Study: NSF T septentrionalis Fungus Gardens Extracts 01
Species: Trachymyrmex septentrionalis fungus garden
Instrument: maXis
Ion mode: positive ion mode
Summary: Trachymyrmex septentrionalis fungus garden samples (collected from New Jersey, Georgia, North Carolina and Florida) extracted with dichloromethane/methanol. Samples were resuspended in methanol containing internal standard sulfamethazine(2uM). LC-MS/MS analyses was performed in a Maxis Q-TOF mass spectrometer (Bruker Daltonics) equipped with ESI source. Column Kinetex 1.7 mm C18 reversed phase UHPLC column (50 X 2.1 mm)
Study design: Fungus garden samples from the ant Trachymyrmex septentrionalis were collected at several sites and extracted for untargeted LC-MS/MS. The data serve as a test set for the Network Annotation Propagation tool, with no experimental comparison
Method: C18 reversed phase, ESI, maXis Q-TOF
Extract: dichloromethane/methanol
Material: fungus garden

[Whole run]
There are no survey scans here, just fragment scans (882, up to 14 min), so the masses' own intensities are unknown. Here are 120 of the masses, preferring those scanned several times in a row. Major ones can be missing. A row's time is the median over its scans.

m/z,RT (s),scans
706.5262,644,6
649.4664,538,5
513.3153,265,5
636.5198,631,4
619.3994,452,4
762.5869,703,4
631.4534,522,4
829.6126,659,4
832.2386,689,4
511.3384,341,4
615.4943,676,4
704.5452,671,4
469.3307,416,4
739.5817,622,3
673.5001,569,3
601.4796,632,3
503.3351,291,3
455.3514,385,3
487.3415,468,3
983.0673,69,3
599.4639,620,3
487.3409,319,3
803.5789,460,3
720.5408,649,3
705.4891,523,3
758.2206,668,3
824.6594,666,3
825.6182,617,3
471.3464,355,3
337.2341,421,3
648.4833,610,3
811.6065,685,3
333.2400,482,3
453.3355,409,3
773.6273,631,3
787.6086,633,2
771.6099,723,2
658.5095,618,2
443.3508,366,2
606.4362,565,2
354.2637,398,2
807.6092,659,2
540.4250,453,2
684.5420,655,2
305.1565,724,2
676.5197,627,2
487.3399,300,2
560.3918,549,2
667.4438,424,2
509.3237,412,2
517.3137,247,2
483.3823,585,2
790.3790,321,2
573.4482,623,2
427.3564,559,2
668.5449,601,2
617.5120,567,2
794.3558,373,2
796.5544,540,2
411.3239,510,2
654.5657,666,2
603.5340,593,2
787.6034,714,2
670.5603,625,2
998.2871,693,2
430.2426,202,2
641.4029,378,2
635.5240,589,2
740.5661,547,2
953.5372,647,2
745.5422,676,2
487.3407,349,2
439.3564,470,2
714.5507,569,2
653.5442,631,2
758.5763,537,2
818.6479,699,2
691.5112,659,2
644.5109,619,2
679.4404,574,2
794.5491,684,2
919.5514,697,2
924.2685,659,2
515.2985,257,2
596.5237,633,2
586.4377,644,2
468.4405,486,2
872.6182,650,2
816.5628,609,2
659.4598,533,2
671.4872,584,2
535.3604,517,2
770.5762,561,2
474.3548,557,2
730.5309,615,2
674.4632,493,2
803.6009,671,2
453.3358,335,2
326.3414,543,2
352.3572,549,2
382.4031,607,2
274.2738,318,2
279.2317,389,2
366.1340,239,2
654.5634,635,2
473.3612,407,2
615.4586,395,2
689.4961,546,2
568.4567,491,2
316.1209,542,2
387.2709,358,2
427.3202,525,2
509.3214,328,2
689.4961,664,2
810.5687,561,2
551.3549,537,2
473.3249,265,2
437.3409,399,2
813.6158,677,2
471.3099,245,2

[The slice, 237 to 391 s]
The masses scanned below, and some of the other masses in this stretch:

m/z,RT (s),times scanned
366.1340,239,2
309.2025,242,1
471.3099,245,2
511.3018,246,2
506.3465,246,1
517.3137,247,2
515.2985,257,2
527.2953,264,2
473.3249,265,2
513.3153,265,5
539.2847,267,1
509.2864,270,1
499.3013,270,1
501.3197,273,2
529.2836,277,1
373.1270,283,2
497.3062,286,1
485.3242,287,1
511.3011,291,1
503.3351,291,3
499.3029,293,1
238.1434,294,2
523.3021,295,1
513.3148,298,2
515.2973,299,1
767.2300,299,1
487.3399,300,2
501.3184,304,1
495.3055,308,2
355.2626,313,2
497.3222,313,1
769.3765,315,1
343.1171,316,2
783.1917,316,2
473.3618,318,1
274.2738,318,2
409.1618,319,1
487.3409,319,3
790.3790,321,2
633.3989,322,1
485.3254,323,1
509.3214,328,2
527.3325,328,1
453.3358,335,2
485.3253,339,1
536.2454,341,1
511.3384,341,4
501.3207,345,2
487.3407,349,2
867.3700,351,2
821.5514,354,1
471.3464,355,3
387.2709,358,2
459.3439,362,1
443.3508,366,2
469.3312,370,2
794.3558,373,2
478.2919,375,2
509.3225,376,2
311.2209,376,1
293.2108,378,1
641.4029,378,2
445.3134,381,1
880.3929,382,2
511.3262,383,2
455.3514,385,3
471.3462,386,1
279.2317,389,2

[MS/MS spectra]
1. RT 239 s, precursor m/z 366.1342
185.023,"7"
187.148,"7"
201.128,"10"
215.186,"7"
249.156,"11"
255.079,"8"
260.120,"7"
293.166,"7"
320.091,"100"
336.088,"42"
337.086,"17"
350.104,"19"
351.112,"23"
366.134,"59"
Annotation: Likely formula C21H19NO5 ([M+H]+, ion C21H20NO5+).

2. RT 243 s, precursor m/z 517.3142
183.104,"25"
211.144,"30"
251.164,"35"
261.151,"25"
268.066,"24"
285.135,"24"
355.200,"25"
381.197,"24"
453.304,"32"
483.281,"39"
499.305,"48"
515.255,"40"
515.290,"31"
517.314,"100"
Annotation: Best ion formula, uncertain: C30H45O7+. A better scan would help confirm this. Much of the strong signal is not assigned to this ion.

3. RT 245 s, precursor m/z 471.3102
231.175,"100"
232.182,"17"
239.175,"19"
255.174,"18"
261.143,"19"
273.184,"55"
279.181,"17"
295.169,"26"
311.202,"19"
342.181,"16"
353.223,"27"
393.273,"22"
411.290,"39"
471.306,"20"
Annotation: The ion is C29H43O5+.

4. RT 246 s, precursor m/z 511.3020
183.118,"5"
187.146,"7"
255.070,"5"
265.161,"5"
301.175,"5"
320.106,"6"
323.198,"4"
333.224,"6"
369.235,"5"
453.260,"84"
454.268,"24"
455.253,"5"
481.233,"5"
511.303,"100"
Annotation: Best ion formula, uncertain: C29H44NaO6+.
Peak assignments: 323.198: C20H28NaO2+ | 453.260: C26H38NaO5+ loss of C3H6O | 454.268: C26H39NaO5+• | 511.303: precursor

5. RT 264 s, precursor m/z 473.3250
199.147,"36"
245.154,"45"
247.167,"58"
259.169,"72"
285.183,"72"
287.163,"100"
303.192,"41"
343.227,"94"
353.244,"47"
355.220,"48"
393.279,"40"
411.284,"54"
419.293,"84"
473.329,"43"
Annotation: Best ion formula, uncertain: C29H45O5+.

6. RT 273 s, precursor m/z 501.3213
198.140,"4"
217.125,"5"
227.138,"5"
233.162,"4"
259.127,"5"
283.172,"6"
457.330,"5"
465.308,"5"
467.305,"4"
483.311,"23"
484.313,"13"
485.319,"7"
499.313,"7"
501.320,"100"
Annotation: Best ion formula, uncertain: C30H45O6+.

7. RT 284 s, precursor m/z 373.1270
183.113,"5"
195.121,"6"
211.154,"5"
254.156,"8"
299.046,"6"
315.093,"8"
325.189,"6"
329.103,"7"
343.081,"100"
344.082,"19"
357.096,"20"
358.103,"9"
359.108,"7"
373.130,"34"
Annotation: Likely formula C20H20O7 ([M+H]+, ion C20H21O7+).
Peak assignments: 329.103: C18H17O6+ loss of C2H4O | 343.081: C18H15O7+ loss of C2H6 | 357.096: C19H17O7+ loss of CH4 | 373.130: precursor

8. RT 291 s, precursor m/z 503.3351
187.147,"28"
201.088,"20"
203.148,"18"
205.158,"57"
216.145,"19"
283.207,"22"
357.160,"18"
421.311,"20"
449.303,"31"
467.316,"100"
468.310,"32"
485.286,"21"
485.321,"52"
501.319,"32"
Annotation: The ion is C30H47O6+.

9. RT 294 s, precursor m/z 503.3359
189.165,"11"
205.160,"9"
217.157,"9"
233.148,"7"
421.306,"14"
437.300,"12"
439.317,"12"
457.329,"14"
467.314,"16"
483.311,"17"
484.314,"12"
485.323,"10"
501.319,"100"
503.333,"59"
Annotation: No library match. No confident formula. Neutral losses: 2 H2O to 467.314, CH2O2 to 457.329.

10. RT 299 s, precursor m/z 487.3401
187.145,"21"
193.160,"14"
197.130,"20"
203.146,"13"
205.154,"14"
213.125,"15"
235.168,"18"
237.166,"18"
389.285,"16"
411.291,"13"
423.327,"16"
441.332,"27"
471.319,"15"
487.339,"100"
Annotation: Best ion formula, uncertain: C30H47O5+.

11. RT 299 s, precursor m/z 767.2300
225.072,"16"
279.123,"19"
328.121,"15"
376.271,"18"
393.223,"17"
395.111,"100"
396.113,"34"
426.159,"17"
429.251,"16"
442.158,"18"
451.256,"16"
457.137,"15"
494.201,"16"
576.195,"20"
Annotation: Best ion formula, uncertain: C40H40NaO14+.
Peak assignments: 279.123: C15H19O5+

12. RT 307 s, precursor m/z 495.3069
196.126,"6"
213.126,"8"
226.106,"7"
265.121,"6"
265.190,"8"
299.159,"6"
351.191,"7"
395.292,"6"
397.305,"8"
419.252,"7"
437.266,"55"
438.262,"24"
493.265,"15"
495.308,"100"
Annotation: Best ion formula, uncertain: C29H44NaO5+. Another ion of the same compound would help confirm this.

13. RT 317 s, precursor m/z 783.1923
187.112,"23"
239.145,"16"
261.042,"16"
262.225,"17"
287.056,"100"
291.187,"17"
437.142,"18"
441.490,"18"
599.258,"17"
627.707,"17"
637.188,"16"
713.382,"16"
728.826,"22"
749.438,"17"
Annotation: Best ion formula, uncertain: C41H35O16+. Another ion of the same compound would help confirm this. Much of the strong signal is not assigned to this ion.

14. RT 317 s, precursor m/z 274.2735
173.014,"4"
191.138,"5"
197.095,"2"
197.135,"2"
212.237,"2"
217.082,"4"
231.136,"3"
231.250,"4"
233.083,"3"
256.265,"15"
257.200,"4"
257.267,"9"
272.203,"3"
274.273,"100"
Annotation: Best ion formula, uncertain: C16H36NO2+.

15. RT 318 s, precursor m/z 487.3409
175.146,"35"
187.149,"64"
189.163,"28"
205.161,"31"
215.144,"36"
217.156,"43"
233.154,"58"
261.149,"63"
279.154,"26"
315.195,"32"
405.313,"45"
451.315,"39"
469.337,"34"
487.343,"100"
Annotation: The ion is C30H47O5+.

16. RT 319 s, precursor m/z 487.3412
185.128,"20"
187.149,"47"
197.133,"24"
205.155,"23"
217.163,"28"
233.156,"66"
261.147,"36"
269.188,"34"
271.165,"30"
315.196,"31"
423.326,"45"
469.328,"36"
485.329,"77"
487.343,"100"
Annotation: Likely formula C30H46O5 ([M+H]+, ion C30H47O5+).

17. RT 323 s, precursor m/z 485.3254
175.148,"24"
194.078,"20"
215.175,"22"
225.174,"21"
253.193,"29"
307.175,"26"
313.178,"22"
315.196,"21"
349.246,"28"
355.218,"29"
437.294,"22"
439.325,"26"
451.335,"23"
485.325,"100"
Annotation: The ion is C30H45O5+. A better scan would help confirm this. Much of the strong signal is not assigned to this ion.

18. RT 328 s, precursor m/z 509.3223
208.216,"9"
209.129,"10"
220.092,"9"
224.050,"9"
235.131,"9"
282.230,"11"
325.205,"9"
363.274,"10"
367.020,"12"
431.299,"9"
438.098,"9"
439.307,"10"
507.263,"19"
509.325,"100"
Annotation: The ion is C30H46NaO5+. Another ion of the same compound would help confirm this.

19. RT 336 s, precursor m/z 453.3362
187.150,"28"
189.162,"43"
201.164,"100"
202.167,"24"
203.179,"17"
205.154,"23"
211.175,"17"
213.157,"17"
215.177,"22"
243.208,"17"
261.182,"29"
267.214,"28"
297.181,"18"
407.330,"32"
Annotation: The ion is C30H45O3+. Much of the strong signal is not assigned to this ion.

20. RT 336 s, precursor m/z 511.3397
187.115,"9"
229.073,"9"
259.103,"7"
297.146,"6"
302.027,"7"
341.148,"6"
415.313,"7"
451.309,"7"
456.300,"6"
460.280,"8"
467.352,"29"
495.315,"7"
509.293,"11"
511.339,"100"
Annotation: Best ion formula, uncertain: C30H48NaO5+.

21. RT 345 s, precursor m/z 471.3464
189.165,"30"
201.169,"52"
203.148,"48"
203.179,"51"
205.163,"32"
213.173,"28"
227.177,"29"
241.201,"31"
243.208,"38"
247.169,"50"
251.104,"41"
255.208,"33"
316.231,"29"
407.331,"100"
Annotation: The ion is C30H47O4+. Much of the strong signal is not assigned to this ion.

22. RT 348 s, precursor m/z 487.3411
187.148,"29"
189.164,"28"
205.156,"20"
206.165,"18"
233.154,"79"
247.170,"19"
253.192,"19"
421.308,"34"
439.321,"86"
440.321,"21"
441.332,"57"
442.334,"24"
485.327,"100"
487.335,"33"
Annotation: The ion is C30H47O5+.

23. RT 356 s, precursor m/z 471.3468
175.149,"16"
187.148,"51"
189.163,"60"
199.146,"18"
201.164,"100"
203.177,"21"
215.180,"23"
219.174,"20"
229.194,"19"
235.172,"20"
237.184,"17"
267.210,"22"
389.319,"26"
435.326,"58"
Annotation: Likely formula C30H46O4 ([M+H]+, ion C30H47O4+).
Peak assignments: 187.148: C14H19+ | 189.163: C14H21+ | 201.164: C15H21+ | 215.180: C16H23+ | 219.174: C15H23O+ | 237.184: C15H25O2+ | 267.210: C20H27+ | 389.319: C29H41+ | 435.326: C30H43O2+ loss of 2 H2O

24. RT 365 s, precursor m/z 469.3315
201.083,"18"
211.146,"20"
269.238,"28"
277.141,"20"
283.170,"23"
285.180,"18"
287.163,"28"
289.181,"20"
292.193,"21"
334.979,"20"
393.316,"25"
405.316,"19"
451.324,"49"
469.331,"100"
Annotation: Best ion formula, uncertain: C30H45O4+.

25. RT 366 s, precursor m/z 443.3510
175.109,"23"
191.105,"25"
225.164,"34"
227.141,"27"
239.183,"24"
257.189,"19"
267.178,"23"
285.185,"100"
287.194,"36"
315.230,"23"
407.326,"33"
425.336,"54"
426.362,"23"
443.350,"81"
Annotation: The ion is C29H47O3+.

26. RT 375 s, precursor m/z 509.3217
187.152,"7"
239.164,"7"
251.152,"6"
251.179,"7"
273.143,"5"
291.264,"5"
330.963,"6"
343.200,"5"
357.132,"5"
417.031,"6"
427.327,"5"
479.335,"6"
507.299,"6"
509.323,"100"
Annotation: Best ion formula, uncertain: C30H46NaO5+. A better scan would help confirm this.

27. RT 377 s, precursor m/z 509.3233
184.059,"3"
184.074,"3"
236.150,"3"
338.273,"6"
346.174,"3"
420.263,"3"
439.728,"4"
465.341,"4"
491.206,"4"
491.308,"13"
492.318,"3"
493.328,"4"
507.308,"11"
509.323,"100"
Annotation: Best ion formula, uncertain: C30H46NaO5+.

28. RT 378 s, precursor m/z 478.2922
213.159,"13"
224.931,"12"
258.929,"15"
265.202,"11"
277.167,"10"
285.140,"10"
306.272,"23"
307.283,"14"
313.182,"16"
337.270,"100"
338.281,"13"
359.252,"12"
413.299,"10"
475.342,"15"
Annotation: The ion is C23H45NO7P+.

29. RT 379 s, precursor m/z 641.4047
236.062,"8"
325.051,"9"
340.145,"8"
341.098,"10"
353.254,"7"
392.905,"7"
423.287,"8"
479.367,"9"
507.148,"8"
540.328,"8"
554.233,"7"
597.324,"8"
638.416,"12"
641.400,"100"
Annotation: Best ion formula, uncertain: C36H58NaO8+. A better scan would help confirm this.

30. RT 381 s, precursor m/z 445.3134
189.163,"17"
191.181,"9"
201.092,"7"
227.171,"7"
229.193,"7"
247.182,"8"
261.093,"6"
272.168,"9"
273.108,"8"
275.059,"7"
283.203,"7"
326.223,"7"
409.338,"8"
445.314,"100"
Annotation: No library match. No confident formula. Neutral losses: HCl to 409.338.

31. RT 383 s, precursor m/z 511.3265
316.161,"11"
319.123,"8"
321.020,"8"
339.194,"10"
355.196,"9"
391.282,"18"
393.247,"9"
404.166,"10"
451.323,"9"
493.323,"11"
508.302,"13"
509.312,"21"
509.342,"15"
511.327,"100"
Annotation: Best ion formula, uncertain: C28H47O8+.

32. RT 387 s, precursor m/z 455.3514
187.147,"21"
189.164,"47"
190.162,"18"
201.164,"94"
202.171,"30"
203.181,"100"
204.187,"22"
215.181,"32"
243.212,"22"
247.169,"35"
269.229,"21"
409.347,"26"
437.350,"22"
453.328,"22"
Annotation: The ion is C30H47O3+. A better scan would help confirm this.

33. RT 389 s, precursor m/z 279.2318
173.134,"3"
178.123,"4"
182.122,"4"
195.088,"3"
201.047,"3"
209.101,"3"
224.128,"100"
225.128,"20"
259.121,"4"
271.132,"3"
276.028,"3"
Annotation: Best ion formula, uncertain: C18H31O2+. Much of the strong signal is not assigned to this ion.

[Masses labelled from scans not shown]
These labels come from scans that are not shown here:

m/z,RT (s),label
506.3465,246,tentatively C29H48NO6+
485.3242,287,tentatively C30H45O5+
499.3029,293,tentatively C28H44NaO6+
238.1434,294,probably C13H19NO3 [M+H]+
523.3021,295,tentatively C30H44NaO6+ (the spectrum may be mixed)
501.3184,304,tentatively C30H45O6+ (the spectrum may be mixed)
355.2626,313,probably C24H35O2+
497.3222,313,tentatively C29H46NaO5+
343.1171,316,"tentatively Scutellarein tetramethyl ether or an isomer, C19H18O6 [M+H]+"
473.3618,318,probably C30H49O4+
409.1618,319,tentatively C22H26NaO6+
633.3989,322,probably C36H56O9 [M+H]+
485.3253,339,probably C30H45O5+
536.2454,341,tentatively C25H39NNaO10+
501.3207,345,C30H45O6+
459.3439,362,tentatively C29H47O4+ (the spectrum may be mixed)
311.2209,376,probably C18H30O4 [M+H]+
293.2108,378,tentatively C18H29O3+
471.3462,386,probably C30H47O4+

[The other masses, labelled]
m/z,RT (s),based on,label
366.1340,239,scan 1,probably C21H19NO5 [M+H]+
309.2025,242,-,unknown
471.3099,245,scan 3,probably C29H43O5+
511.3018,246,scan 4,tentatively C29H44NaO6+
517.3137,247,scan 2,tentatively C30H45O7+ (the spectrum may be mixed)
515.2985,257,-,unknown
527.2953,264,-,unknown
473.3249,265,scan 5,tentatively C29H45O5+
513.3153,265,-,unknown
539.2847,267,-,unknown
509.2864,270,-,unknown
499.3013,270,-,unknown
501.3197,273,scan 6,tentatively C30H45O6+
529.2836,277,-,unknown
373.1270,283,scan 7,probably C20H20O7 [M+H]+
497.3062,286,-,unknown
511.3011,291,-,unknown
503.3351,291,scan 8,probably C30H47O6+
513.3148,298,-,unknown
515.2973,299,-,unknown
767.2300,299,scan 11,tentatively C40H40NaO14+
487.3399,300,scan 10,tentatively C30H47O5+
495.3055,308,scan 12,tentatively C29H44NaO5+
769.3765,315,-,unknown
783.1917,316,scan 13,tentatively C41H35O16+ (the spectrum may be mixed)
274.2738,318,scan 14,tentatively C16H36NO2+
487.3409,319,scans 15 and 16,probably C30H46O5 [M+H]+
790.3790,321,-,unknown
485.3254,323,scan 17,probably C30H45O5+ (the spectrum may be mixed)
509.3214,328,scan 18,probably C30H46NaO5+
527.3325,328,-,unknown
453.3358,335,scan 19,probably C30H45O3+ (the spectrum may be mixed)
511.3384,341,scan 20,tentatively C30H48NaO5+
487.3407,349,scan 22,probably C30H47O5+
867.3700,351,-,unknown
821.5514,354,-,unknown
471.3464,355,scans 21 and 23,probably C30H46O4 [M+H]+
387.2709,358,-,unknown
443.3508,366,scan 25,probably C29H47O3+
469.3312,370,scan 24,tentatively C30H45O4+
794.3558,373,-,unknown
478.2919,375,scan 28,probably C23H45NO7P+
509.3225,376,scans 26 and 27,tentatively C30H46NaO5+
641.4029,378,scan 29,tentatively C36H58NaO8+
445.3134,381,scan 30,unknown
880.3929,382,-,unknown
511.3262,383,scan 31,tentatively C28H47O8+
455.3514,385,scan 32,probably C30H47O3+
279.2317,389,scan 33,tentatively C18H31O2+ (the spectrum may be mixed)